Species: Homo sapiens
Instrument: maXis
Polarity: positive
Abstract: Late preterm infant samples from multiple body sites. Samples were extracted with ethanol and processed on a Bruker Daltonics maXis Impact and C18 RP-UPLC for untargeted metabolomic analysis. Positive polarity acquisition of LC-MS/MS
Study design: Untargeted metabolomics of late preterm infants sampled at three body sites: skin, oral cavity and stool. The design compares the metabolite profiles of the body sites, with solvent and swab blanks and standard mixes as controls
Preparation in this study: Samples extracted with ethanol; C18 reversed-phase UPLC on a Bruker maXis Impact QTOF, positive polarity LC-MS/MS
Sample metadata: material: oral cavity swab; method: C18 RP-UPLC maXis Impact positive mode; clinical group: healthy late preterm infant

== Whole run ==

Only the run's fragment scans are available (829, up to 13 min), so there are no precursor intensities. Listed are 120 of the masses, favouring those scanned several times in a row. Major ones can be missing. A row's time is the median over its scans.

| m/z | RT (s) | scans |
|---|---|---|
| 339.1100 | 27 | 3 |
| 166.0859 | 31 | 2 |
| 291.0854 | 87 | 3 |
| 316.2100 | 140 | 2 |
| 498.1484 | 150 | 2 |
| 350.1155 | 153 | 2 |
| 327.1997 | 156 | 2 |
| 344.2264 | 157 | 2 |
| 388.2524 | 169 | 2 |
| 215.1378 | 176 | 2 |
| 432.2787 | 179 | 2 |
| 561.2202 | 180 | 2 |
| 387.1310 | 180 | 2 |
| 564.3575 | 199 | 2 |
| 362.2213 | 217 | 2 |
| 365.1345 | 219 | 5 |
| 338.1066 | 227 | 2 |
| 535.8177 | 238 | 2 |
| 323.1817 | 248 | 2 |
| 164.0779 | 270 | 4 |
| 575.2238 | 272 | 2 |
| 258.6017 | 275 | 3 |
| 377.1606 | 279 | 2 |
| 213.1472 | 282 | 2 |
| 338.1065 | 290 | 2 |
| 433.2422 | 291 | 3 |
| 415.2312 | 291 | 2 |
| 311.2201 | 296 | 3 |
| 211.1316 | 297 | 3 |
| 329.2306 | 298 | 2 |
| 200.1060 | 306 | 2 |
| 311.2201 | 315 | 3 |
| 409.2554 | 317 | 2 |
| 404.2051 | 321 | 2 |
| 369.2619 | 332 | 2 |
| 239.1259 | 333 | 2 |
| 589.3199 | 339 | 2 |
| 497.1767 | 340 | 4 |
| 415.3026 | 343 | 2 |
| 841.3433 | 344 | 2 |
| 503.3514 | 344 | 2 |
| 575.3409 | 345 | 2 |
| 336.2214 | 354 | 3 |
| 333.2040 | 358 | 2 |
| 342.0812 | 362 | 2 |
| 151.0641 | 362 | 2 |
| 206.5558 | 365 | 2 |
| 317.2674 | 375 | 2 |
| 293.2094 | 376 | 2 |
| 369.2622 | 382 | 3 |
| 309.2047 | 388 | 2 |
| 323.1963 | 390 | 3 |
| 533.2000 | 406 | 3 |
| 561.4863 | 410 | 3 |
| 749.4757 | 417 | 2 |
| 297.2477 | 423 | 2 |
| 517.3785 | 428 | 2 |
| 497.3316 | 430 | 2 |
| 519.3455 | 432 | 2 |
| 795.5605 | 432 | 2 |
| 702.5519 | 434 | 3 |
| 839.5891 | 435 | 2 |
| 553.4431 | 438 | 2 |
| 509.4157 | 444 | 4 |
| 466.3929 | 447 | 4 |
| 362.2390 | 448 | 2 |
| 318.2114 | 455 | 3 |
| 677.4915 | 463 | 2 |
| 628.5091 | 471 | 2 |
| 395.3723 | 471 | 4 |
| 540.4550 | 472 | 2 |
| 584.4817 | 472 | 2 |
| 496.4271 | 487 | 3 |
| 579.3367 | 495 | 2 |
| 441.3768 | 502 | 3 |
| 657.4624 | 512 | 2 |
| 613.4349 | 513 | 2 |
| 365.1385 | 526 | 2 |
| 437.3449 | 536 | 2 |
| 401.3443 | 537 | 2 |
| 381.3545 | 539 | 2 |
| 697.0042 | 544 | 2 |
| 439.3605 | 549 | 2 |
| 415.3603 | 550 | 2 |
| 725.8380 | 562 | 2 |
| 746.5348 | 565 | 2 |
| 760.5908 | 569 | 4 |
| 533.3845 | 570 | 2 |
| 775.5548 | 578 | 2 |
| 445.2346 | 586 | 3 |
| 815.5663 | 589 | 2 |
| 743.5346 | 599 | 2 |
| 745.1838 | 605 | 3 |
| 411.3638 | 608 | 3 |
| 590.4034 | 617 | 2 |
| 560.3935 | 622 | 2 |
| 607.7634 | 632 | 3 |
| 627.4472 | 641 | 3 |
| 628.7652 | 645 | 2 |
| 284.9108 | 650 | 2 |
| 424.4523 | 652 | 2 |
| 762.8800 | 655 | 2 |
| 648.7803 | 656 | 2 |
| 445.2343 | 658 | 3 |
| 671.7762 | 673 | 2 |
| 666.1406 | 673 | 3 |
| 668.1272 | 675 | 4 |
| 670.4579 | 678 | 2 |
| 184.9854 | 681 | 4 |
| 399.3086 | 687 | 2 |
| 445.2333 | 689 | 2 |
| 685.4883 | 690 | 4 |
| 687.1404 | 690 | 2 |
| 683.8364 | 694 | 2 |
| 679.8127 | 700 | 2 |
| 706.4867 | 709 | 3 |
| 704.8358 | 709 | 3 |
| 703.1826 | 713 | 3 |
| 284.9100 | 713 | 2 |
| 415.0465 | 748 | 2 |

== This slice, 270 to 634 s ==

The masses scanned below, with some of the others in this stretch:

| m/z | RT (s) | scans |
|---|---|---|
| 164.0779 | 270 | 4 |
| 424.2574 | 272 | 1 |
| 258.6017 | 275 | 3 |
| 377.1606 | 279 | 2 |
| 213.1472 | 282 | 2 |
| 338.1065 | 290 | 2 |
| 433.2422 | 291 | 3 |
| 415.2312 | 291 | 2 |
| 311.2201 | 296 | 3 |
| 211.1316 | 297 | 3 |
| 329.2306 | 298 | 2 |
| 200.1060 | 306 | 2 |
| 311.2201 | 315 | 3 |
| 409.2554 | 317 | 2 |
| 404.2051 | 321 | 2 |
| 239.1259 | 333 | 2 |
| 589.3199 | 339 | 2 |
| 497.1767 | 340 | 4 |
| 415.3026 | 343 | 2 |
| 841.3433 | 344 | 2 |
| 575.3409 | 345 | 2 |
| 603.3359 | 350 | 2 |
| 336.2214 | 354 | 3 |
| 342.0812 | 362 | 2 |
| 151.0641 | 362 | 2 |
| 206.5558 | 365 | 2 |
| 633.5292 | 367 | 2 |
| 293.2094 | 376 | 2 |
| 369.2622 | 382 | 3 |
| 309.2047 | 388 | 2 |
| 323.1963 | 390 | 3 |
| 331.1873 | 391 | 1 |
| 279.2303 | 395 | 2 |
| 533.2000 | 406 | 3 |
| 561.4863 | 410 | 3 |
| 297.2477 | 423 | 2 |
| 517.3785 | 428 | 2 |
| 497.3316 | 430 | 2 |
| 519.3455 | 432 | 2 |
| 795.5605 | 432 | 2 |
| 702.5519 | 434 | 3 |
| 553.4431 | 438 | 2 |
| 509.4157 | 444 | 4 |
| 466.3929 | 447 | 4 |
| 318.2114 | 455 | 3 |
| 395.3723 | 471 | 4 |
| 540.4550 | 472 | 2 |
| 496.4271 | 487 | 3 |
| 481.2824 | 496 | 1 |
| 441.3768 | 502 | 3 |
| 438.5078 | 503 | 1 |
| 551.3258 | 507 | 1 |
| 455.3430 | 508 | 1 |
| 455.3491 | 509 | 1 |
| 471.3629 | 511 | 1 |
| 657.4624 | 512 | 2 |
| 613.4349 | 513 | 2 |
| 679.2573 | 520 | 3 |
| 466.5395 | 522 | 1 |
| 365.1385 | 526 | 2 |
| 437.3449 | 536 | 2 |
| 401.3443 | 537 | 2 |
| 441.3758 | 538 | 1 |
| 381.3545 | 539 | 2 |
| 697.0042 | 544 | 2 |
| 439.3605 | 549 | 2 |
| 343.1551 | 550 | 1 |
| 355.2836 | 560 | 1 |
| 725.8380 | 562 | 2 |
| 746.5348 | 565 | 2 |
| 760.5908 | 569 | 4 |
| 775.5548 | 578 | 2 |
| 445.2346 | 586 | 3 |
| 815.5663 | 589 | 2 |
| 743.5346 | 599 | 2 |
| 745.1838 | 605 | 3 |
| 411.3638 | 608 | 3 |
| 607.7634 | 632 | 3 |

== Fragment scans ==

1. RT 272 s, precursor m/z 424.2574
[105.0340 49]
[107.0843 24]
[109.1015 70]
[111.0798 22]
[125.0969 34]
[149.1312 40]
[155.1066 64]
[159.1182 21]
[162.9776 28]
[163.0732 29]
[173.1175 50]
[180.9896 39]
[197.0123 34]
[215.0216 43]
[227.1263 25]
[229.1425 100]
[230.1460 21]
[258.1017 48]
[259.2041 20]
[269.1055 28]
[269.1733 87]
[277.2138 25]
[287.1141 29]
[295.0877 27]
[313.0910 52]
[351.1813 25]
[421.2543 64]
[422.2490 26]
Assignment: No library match. No confident formula. By mass alone: 155.1066 C9H15O2+, 109.1015 C8H13+.

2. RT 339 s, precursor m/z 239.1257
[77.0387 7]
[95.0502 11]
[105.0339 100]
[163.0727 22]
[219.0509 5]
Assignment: Ion C13H19O4+, likely [M+H]+ of C13H18O4; structure open. Class: Benzene and substituted derivatives.
Chance of each structure for C13H18O4 [M+H]+:
  1-(2-hydroxypropoxy)propan-2-yl benzoate, CC(O)COCC(C)OC(=O)c1ccccc1: 0.12
  3-(3-hydroxypropoxy)propyl benzoate, O=C(OCCCOCCCO)c1ccccc1: 0.09
  2-(2-hydroxypropoxy)propyl benzoate, CC(O)COC(C)COC(=O)c1ccccc1: 0.08
  1-(1-hydroxypropan-2-yloxy)propan-2-yl benzoate, CC(CO)OCC(C)OC(=O)c1ccccc1: 0.05
  2-(1-hydroxypropan-2-yloxy)propyl benzoate, CC(CO)OC(C)COC(=O)c1ccccc1: 0.04
  none of these: 0.62
Assigned peaks:
  77.0387 C6H5+
  105.0339 C7H5O+

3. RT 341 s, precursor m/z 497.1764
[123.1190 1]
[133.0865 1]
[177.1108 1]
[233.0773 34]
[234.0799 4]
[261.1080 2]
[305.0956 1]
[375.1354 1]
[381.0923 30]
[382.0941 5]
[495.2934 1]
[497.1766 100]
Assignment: Ion C25H30NaO9+, likely [M+Na]+ of C25H30O9; structure open. Class: Benzene and substituted derivatives.
Assigned peaks:
  233.0773 C11H14NaO4+
  261.1080 C13H18NaO4+
  381.0923 C19H18NaO7+
  497.1766 C25H30NaO9+ (precursor)

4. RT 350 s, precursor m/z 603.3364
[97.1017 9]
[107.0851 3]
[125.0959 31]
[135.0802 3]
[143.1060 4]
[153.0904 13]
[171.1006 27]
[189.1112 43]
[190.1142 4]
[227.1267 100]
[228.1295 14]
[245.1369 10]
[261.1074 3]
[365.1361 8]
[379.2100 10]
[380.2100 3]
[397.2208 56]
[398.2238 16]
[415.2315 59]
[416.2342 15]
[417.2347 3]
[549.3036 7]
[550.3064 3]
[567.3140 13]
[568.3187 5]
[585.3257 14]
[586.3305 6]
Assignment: Best ion formula, uncertain: C30H51O12+.
Assigned peaks:
  97.1017 C7H13+
  125.0959 C8H13O+
  153.0904 C9H13O2+
  171.1006 C9H15O3+
  189.1112 C9H17O4+
  227.1267 C12H19O4+
  245.1369 C12H21O5+
  379.2100 C21H31O6+
  397.2208 C21H33O7+
  415.2315 C21H35O8+
  549.3036 C30H45O9+
  567.3140 C30H47O10+
  585.3257 C30H49O11+

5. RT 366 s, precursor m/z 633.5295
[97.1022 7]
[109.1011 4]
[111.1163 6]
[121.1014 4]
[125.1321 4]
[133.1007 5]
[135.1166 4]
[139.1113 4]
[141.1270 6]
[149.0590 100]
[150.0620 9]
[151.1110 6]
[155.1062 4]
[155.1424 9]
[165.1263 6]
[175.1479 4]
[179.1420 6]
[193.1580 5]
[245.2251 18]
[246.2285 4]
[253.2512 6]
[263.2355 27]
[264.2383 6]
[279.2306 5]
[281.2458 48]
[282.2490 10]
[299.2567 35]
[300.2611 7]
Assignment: Ion formula C36H73O8+; adduct and structure open. Class: Fatty Acyls.
Assigned peaks:
  109.1011 C8H13+
  111.1163 C8H15+
  133.1007 C10H13+
  141.1270 C9H17O+
  149.0590 C9H9O2+
  151.1110 C10H15O+
  155.1062 C9H15O2+
  155.1424 C10H19O+
  165.1263 C11H17O+
  179.1420 C12H19O+
  193.1580 C13H21O+
  245.2251 C18H29+
  253.2512 C17H33O+
  263.2355 C18H31O+
  279.2306 C18H31O2+
  281.2458 C18H33O2+
  299.2567 C18H35O3+

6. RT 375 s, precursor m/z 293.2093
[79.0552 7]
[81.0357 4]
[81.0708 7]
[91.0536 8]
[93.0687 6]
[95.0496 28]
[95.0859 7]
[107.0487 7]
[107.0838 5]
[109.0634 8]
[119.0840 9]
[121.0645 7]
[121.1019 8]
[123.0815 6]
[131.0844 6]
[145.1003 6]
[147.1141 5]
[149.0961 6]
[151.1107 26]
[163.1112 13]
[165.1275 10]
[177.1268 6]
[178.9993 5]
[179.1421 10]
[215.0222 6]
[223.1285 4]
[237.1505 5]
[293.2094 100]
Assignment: Ion formula C18H29O3+; adduct and structure open.
Assigned peaks:
  91.0536 C7H7+
  93.0687 C7H9+
  95.0496 C6H7O+
  95.0859 C7H11+
  107.0487 C7H7O+
  109.0634 C7H9O+
  119.0840 C9H11+
  121.0645 C8H9O+
  131.0844 C10H11+
  145.1003 C11H13+
  149.0961 C10H13O+
  151.1107 C10H15O+
  163.1112 C11H15O+
  165.1275 C11H17O+
  177.1268 C12H17O+
  179.1421 C12H19O+
  293.2094 C18H29O3+ (precursor)

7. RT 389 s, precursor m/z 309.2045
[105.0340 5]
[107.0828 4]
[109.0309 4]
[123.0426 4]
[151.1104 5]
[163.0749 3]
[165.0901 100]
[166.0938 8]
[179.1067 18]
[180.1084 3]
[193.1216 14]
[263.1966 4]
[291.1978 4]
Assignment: Ion C18H29O4+, likely [M+H]+ of C18H28O4; structure open.
Assigned peaks:
  105.0340 C7H5O+
  123.0426 C7H7O2+
  151.1104 C10H15O+
  165.0901 C10H13O2+
  179.1067 C11H15O2+
  193.1216 C12H17O2+

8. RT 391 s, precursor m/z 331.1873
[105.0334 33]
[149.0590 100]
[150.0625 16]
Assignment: Elutes with scan 7, and the two masses fit one molecule, C18H28O4, as [M+H]+ there and [M+Na]+ here. Tentatively 2-(2-heptoxyethoxy)ethyl benzoate, CCCCCCCOCCOCCOC(=O)c1ccccc1 (C18H28O4, [M+Na]+).
Chance of each structure for C18H28O4 [M+Na]+:
  2-(2-heptoxyethoxy)ethyl benzoate, CCCCCCCOCCOCCOC(=O)c1ccccc1: 0.58
  none of these: 0.42
Assigned peaks:
  105.0334 C7H5O+
  149.0590 C9H9O2+

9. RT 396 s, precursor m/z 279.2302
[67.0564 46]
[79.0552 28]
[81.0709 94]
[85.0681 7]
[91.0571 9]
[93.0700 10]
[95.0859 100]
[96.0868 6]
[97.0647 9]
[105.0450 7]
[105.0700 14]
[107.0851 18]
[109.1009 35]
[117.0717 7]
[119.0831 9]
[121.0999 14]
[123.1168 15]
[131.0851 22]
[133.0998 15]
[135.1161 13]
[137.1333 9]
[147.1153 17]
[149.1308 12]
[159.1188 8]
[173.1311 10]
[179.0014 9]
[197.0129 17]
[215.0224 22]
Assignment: Ion formula C18H31O2+; adduct and structure open. Class: Fatty Acyls.
Assigned peaks:
  93.0700 C7H9+
  95.0859 C7H11+
  97.0647 C6H9O+
  105.0700 C8H9+
  107.0851 C8H11+
  109.1009 C8H13+
  121.0999 C9H13+
  123.1168 C9H15+
  131.0851 C10H11+
  133.0998 C10H13+
  135.1161 C10H15+
  147.1153 C11H15+

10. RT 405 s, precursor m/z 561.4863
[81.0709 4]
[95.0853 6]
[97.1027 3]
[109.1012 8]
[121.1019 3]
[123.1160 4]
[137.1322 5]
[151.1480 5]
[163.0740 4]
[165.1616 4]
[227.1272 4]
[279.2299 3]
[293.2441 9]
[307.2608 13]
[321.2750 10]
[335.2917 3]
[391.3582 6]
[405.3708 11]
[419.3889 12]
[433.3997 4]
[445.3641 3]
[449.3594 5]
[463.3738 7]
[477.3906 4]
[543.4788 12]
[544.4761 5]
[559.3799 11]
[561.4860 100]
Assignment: Ion formula C36H65O4+; adduct and structure open. Class: Fatty Acyls.
Assigned peaks:
  95.0853 C7H11+
  109.1012 C8H13+
  121.1019 C9H13+
  123.1160 C9H15+
  137.1322 C10H17+
  151.1480 C11H19+
  163.0740 C10H11O2+
  227.1272 C12H19O4+
  279.2299 C18H31O2+
  307.2608 C20H35O2+
  335.2917 C22H39O2+
  391.3582 C26H47O2+
  405.3708 C27H49O2+
  419.3889 C28H51O2+
  433.3997 C29H53O2+
  445.3641 C29H49O3+
  449.3594 C28H49O4+
  463.3738 C29H51O4+
  477.3906 C30H53O4+
  543.4788 C36H63O3+
  561.4860 C36H65O4+ (precursor)

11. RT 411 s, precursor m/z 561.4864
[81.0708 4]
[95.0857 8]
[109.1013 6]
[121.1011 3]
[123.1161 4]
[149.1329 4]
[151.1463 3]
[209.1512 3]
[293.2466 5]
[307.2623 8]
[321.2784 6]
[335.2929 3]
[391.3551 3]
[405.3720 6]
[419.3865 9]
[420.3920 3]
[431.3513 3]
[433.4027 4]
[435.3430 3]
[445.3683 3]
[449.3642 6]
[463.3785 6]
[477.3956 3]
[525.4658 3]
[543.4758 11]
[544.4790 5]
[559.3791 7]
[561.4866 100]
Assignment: Ion formula C36H65O4+; adduct and structure open. Class: Fatty Acyls.
Assigned peaks:
  95.0857 C7H11+
  109.1013 C8H13+
  121.1011 C9H13+
  123.1161 C9H15+
  149.1329 C11H17+
  293.2466 C19H33O2+
  307.2623 C20H35O2+
  321.2784 C21H37O2+
  335.2929 C22H39O2+
  391.3551 C26H47O2+
  405.3720 C27H49O2+
  419.3865 C28H51O2+
  431.3513 C28H47O3+
  433.4027 C29H53O2+
  435.3430 C27H47O4+
  445.3683 C29H49O3+
  449.3642 C28H49O4+
  463.3785 C29H51O4+
  477.3956 C30H53O4+
  525.4658 C36H61O2+
  543.4758 C36H63O3+
  561.4866 C36H65O4+ (precursor)

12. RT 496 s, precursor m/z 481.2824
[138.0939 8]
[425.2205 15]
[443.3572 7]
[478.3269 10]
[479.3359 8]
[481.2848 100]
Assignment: Best ion formula, uncertain: C32H37N2O2+. A better scan would help confirm this.

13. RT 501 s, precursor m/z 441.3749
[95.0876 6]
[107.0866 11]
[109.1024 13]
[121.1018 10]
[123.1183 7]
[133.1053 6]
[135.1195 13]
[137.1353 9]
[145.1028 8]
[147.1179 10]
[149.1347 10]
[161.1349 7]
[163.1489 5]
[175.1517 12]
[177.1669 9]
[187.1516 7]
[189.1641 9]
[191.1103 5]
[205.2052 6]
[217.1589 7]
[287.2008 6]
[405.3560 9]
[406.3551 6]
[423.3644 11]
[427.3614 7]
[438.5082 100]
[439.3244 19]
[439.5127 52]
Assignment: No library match. No confident formula. Neutral losses: H2O to 423.3644. By mass alone: 121.1018 C9H13+.

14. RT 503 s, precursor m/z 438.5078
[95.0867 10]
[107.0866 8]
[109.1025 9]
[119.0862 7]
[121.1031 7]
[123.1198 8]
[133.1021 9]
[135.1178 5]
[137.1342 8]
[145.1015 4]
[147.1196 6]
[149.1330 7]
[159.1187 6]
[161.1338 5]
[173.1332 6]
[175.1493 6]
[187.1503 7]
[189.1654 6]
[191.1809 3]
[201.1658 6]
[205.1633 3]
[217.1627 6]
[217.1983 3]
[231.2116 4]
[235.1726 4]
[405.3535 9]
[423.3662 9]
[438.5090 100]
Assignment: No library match. No confident formula. By mass alone: 149.1330 C11H17+, 145.1015 C11H13+, 119.0862 C9H11+.

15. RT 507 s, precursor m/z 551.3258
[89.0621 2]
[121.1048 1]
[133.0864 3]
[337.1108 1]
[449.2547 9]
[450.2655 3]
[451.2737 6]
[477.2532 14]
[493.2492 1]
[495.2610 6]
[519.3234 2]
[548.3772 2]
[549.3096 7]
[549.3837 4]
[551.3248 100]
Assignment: Ion C33H44FN2O4+, likely [M+H]+ of C33H43FN2O4; structure open. A better scan would help confirm this.
Chance of each structure for C33H43FN2O4 [M+H]+:
  Cc1nc2c(cc(C3CCC(C)(C)CC3)n2C)c(-c2cc(F)c3c(c2C)CCCO3)c1C(OC(C)(C)C)C(=O)O: 0.27
  none of these: 0.73
Assigned peaks:
  337.1108 C20H16FNO3+•
  477.2532 C29H34FN2O3+
  493.2492 C29H34FN2O4+
  495.2610 C29H36FN2O4+
  519.3234 C32H43N2O4+
  551.3248 C33H44FN2O4+ (precursor)

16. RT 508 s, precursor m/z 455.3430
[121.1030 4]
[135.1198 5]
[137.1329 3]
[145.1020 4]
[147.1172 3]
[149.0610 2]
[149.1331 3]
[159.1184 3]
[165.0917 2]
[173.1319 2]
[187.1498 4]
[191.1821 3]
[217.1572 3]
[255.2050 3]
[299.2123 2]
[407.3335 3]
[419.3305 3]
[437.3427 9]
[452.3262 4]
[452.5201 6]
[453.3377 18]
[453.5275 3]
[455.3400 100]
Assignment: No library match. No confident formula. By mass alone: 173.1319 C13H17+, 149.1331 C11H17+, 147.1172 C11H15+, 137.1329 C10H17+.

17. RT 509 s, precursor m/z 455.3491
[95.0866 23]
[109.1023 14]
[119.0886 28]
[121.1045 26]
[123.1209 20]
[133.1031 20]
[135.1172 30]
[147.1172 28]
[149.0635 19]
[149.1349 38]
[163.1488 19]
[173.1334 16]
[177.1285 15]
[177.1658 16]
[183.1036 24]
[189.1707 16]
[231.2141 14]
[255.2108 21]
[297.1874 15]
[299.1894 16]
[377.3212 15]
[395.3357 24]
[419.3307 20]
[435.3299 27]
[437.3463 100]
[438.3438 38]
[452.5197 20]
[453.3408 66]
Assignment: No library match. No confident formula. By mass alone: 147.1172 C11H15+, 135.1172 C10H15+.

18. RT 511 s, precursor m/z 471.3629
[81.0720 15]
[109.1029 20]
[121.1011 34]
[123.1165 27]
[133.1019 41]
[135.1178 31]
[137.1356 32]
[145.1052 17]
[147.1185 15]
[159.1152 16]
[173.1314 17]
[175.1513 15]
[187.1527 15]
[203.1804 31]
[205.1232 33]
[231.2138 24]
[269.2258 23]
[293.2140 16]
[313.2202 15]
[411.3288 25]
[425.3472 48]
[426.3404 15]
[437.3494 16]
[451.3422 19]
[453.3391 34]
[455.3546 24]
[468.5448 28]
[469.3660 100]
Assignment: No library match. No confident formula. Neutral losses: CH3NO to 426.3404. By mass alone: 173.1314 C13H17+, 123.1165 C9H15+, 121.1011 C9H13+.

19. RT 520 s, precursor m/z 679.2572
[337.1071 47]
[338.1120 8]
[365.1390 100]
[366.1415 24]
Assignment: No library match. Formula candidates: C33H43O15+, score 0.47.

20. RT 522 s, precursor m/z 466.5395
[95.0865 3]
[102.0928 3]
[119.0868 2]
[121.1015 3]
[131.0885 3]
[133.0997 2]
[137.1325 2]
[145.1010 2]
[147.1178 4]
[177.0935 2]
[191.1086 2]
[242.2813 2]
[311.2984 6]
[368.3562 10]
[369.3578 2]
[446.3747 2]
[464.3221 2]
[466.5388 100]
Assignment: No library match. No confident formula. By mass alone: 145.1010 C11H13+, 137.1325 C10H17+, 121.1015 C9H13+.

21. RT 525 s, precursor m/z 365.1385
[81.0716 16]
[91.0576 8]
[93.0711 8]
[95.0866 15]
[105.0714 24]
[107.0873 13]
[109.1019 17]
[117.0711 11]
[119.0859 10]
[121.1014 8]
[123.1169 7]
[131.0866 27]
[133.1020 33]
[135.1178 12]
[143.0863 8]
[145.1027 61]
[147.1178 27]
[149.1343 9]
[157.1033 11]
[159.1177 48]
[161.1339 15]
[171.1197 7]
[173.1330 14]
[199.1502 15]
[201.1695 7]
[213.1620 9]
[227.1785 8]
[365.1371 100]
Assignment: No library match. No confident formula. By mass alone: 173.1330 C13H17+, 123.1169 C9H15+, 121.1014 C9H13+, 119.0859 C9H11+, 109.1019 C8H13+.

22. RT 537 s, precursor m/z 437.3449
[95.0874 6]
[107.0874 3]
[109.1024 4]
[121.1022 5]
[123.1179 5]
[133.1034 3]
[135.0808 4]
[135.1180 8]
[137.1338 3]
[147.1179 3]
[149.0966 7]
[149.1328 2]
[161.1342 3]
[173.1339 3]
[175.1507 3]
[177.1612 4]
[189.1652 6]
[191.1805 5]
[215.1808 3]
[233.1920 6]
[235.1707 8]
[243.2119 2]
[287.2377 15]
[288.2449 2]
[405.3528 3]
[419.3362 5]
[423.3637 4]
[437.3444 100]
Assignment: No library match. No confident formula. Neutral losses: H2O to 419.3362. By mass alone: 149.1328 C11H17+, 149.0966 C10H13O+, 135.0808 C9H11O+.

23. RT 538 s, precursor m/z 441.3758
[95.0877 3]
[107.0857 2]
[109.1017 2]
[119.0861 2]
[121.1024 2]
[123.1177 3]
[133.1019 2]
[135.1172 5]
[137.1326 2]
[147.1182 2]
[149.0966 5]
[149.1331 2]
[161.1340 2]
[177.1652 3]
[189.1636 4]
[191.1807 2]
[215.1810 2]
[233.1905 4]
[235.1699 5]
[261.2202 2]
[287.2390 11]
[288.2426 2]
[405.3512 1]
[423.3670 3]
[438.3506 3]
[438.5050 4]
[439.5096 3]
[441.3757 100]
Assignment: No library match. No confident formula. Neutral losses: H2O to 423.3670. By mass alone: 149.0966 C10H13O+, 137.1326 C10H17+, 135.1172 C10H15+, 119.0861 C9H11+, 109.1017 C8H13+, 107.0857 C8H11+.

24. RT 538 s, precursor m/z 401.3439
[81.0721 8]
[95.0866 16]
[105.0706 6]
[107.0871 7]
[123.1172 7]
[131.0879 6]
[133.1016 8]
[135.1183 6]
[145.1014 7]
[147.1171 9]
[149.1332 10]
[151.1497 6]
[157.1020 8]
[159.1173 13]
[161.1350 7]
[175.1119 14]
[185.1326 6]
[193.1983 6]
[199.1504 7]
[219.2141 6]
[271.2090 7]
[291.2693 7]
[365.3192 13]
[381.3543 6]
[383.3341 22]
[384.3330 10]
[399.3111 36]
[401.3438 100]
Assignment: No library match. No confident formula. Neutral losses: H2O to 383.3341. By mass alone: 159.1173 C12H15+, 147.1171 C11H15+, 145.1014 C11H13+, 133.1016 C10H13+, 123.1172 C9H15+, 105.0706 C8H9+.

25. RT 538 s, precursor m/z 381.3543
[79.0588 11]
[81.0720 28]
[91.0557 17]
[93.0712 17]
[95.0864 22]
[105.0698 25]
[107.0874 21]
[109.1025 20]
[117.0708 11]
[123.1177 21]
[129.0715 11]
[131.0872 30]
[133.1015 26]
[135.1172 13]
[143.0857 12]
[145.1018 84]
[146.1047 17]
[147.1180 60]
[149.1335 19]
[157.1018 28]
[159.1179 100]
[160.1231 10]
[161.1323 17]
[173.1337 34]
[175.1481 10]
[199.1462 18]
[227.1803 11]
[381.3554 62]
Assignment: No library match. No confident formula. By mass alone: 161.1323 C12H17+, 145.1018 C11H13+, 143.0857 C11H11+, 135.1172 C10H15+, 133.1015 C10H13+, 105.0698 C8H9+.

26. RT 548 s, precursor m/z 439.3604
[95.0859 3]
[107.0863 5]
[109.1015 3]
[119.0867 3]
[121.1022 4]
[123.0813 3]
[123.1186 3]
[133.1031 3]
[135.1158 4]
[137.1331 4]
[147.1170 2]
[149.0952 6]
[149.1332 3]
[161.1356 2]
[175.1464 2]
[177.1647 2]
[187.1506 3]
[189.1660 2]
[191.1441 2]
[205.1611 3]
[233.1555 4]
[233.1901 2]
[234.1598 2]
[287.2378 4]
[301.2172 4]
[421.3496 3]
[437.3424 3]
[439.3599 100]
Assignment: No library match. No confident formula. Neutral losses: H2O to 421.3496. By mass alone: 147.1170 C11H15+, 137.1331 C10H17+, 135.1158 C10H15+, 109.1015 C8H13+, 95.0859 C7H11+.

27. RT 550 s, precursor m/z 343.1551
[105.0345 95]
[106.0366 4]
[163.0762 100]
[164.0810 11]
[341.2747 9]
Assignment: Best ion formula, uncertain: C20H23O5+. A better scan would help confirm this.

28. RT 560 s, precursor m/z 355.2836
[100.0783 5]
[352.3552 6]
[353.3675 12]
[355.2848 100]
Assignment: Best ion formula, uncertain: C21H39O4+.

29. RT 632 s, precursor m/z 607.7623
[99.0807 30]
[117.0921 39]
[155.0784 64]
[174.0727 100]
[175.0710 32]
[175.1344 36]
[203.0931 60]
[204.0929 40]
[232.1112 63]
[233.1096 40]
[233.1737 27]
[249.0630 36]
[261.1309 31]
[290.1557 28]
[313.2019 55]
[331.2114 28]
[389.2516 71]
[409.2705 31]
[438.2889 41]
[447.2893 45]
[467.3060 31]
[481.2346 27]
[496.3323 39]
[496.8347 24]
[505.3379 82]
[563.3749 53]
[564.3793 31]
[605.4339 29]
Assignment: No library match. No confident formula. By mass alone: 99.0807 C6H11O+.

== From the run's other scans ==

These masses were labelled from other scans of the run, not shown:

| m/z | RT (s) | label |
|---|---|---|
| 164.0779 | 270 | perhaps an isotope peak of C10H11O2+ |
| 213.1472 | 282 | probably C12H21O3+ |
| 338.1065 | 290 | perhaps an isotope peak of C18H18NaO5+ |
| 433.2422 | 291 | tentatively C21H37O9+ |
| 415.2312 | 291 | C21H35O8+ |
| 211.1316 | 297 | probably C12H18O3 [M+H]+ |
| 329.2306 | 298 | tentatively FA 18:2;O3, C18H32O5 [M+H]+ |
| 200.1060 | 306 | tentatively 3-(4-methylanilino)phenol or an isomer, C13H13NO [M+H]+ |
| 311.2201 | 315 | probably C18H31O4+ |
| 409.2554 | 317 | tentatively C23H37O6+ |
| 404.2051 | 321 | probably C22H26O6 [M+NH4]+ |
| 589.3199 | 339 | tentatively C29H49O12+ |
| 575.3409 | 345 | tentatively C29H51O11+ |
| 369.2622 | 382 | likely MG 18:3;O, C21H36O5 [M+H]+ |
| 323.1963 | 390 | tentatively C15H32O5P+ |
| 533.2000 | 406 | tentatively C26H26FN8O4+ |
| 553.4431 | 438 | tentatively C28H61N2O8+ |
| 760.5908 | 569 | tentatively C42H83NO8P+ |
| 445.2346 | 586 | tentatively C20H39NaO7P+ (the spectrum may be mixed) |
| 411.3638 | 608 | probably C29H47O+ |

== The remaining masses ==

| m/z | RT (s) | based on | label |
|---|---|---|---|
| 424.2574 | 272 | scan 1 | unknown |
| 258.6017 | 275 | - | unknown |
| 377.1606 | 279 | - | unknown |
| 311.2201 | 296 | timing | probably [M+H-H2O]+ of the molecule that gives 329.2306 (tentatively FA 18:2;O3) |
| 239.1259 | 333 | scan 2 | probably C13H18O4 [M+H]+ |
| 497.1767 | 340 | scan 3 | probably C25H30O9 [M+Na]+ |
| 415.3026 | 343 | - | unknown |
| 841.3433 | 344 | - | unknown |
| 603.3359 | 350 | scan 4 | tentatively C30H51O12+ |
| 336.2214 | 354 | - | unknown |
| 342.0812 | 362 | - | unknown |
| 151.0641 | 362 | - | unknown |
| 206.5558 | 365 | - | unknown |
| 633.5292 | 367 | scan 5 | C36H73O8+ |
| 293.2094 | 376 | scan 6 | C18H29O3+ |
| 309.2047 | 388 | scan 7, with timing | probably [M+H]+ of the molecule that gives 331.1873 (tentatively 2-(2-heptoxyethoxy)ethyl benzoate), usually a lab contaminant |
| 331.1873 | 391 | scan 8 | tentatively 2-(2-heptoxyethoxy)ethyl benzoate, C18H28O4 [M+Na]+, usually a lab contaminant |
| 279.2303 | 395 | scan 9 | C18H31O2+ |
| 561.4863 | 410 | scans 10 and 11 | C36H65O4+ |
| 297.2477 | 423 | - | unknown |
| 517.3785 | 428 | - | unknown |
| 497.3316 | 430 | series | likely an ethoxylated polymer, one of a series 44.026 Da apart in neutral mass |
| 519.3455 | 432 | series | likely an ethoxylated polymer, one of a series 44.026 Da apart in neutral mass |
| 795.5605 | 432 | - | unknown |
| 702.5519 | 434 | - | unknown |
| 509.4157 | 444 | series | likely an ethoxylated polymer, one of a series 44.026 Da apart in neutral mass |
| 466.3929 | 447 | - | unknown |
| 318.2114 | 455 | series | likely an ethoxylated polymer, one of a series 44.026 Da apart in neutral mass |
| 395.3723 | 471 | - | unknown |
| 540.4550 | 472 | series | likely an ethoxylated polymer, one of a series 44.026 Da apart in neutral mass |
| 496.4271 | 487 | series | likely an ethoxylated polymer, one of a series 44.026 Da apart in neutral mass |
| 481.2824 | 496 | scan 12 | tentatively C32H37N2O2+ |
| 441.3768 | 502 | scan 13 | unknown |
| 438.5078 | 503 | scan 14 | unknown |
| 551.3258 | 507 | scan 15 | probably C33H43FN2O4 [M+H]+ |
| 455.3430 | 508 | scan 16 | unknown |
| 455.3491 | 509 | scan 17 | unknown |
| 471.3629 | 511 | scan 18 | unknown |
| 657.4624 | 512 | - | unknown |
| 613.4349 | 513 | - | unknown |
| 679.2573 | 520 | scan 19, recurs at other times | unknown (perhaps background, or a peak's tail) |
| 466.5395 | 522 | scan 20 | unknown |
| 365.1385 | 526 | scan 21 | unknown |
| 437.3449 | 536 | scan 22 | unknown |
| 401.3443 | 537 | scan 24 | unknown |
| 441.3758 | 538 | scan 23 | unknown |
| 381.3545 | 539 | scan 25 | unknown |
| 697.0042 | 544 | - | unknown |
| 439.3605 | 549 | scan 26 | unknown |
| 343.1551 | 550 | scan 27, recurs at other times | tentatively C20H23O5+ (perhaps background, or a peak's tail) |
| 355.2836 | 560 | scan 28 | tentatively C21H39O4+ |
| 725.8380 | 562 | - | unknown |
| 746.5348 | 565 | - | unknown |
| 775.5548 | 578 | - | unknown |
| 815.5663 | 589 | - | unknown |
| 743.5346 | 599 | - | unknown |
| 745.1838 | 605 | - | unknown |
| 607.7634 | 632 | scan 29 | unknown |

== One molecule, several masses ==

- At 298 s, 2 masses probably come from one molecule, tentatively FA 18:2;O3 (C18H32O5): 329.2306 [M+H]+ and 311.2201 [M+H-H2O]+.
- At 391 s, 2 masses probably come from one molecule, tentatively 2-(2-heptoxyethoxy)ethyl benzoate (C18H28O4), usually a lab contaminant: 331.1873 [M+Na]+ and 309.2047 [M+H]+.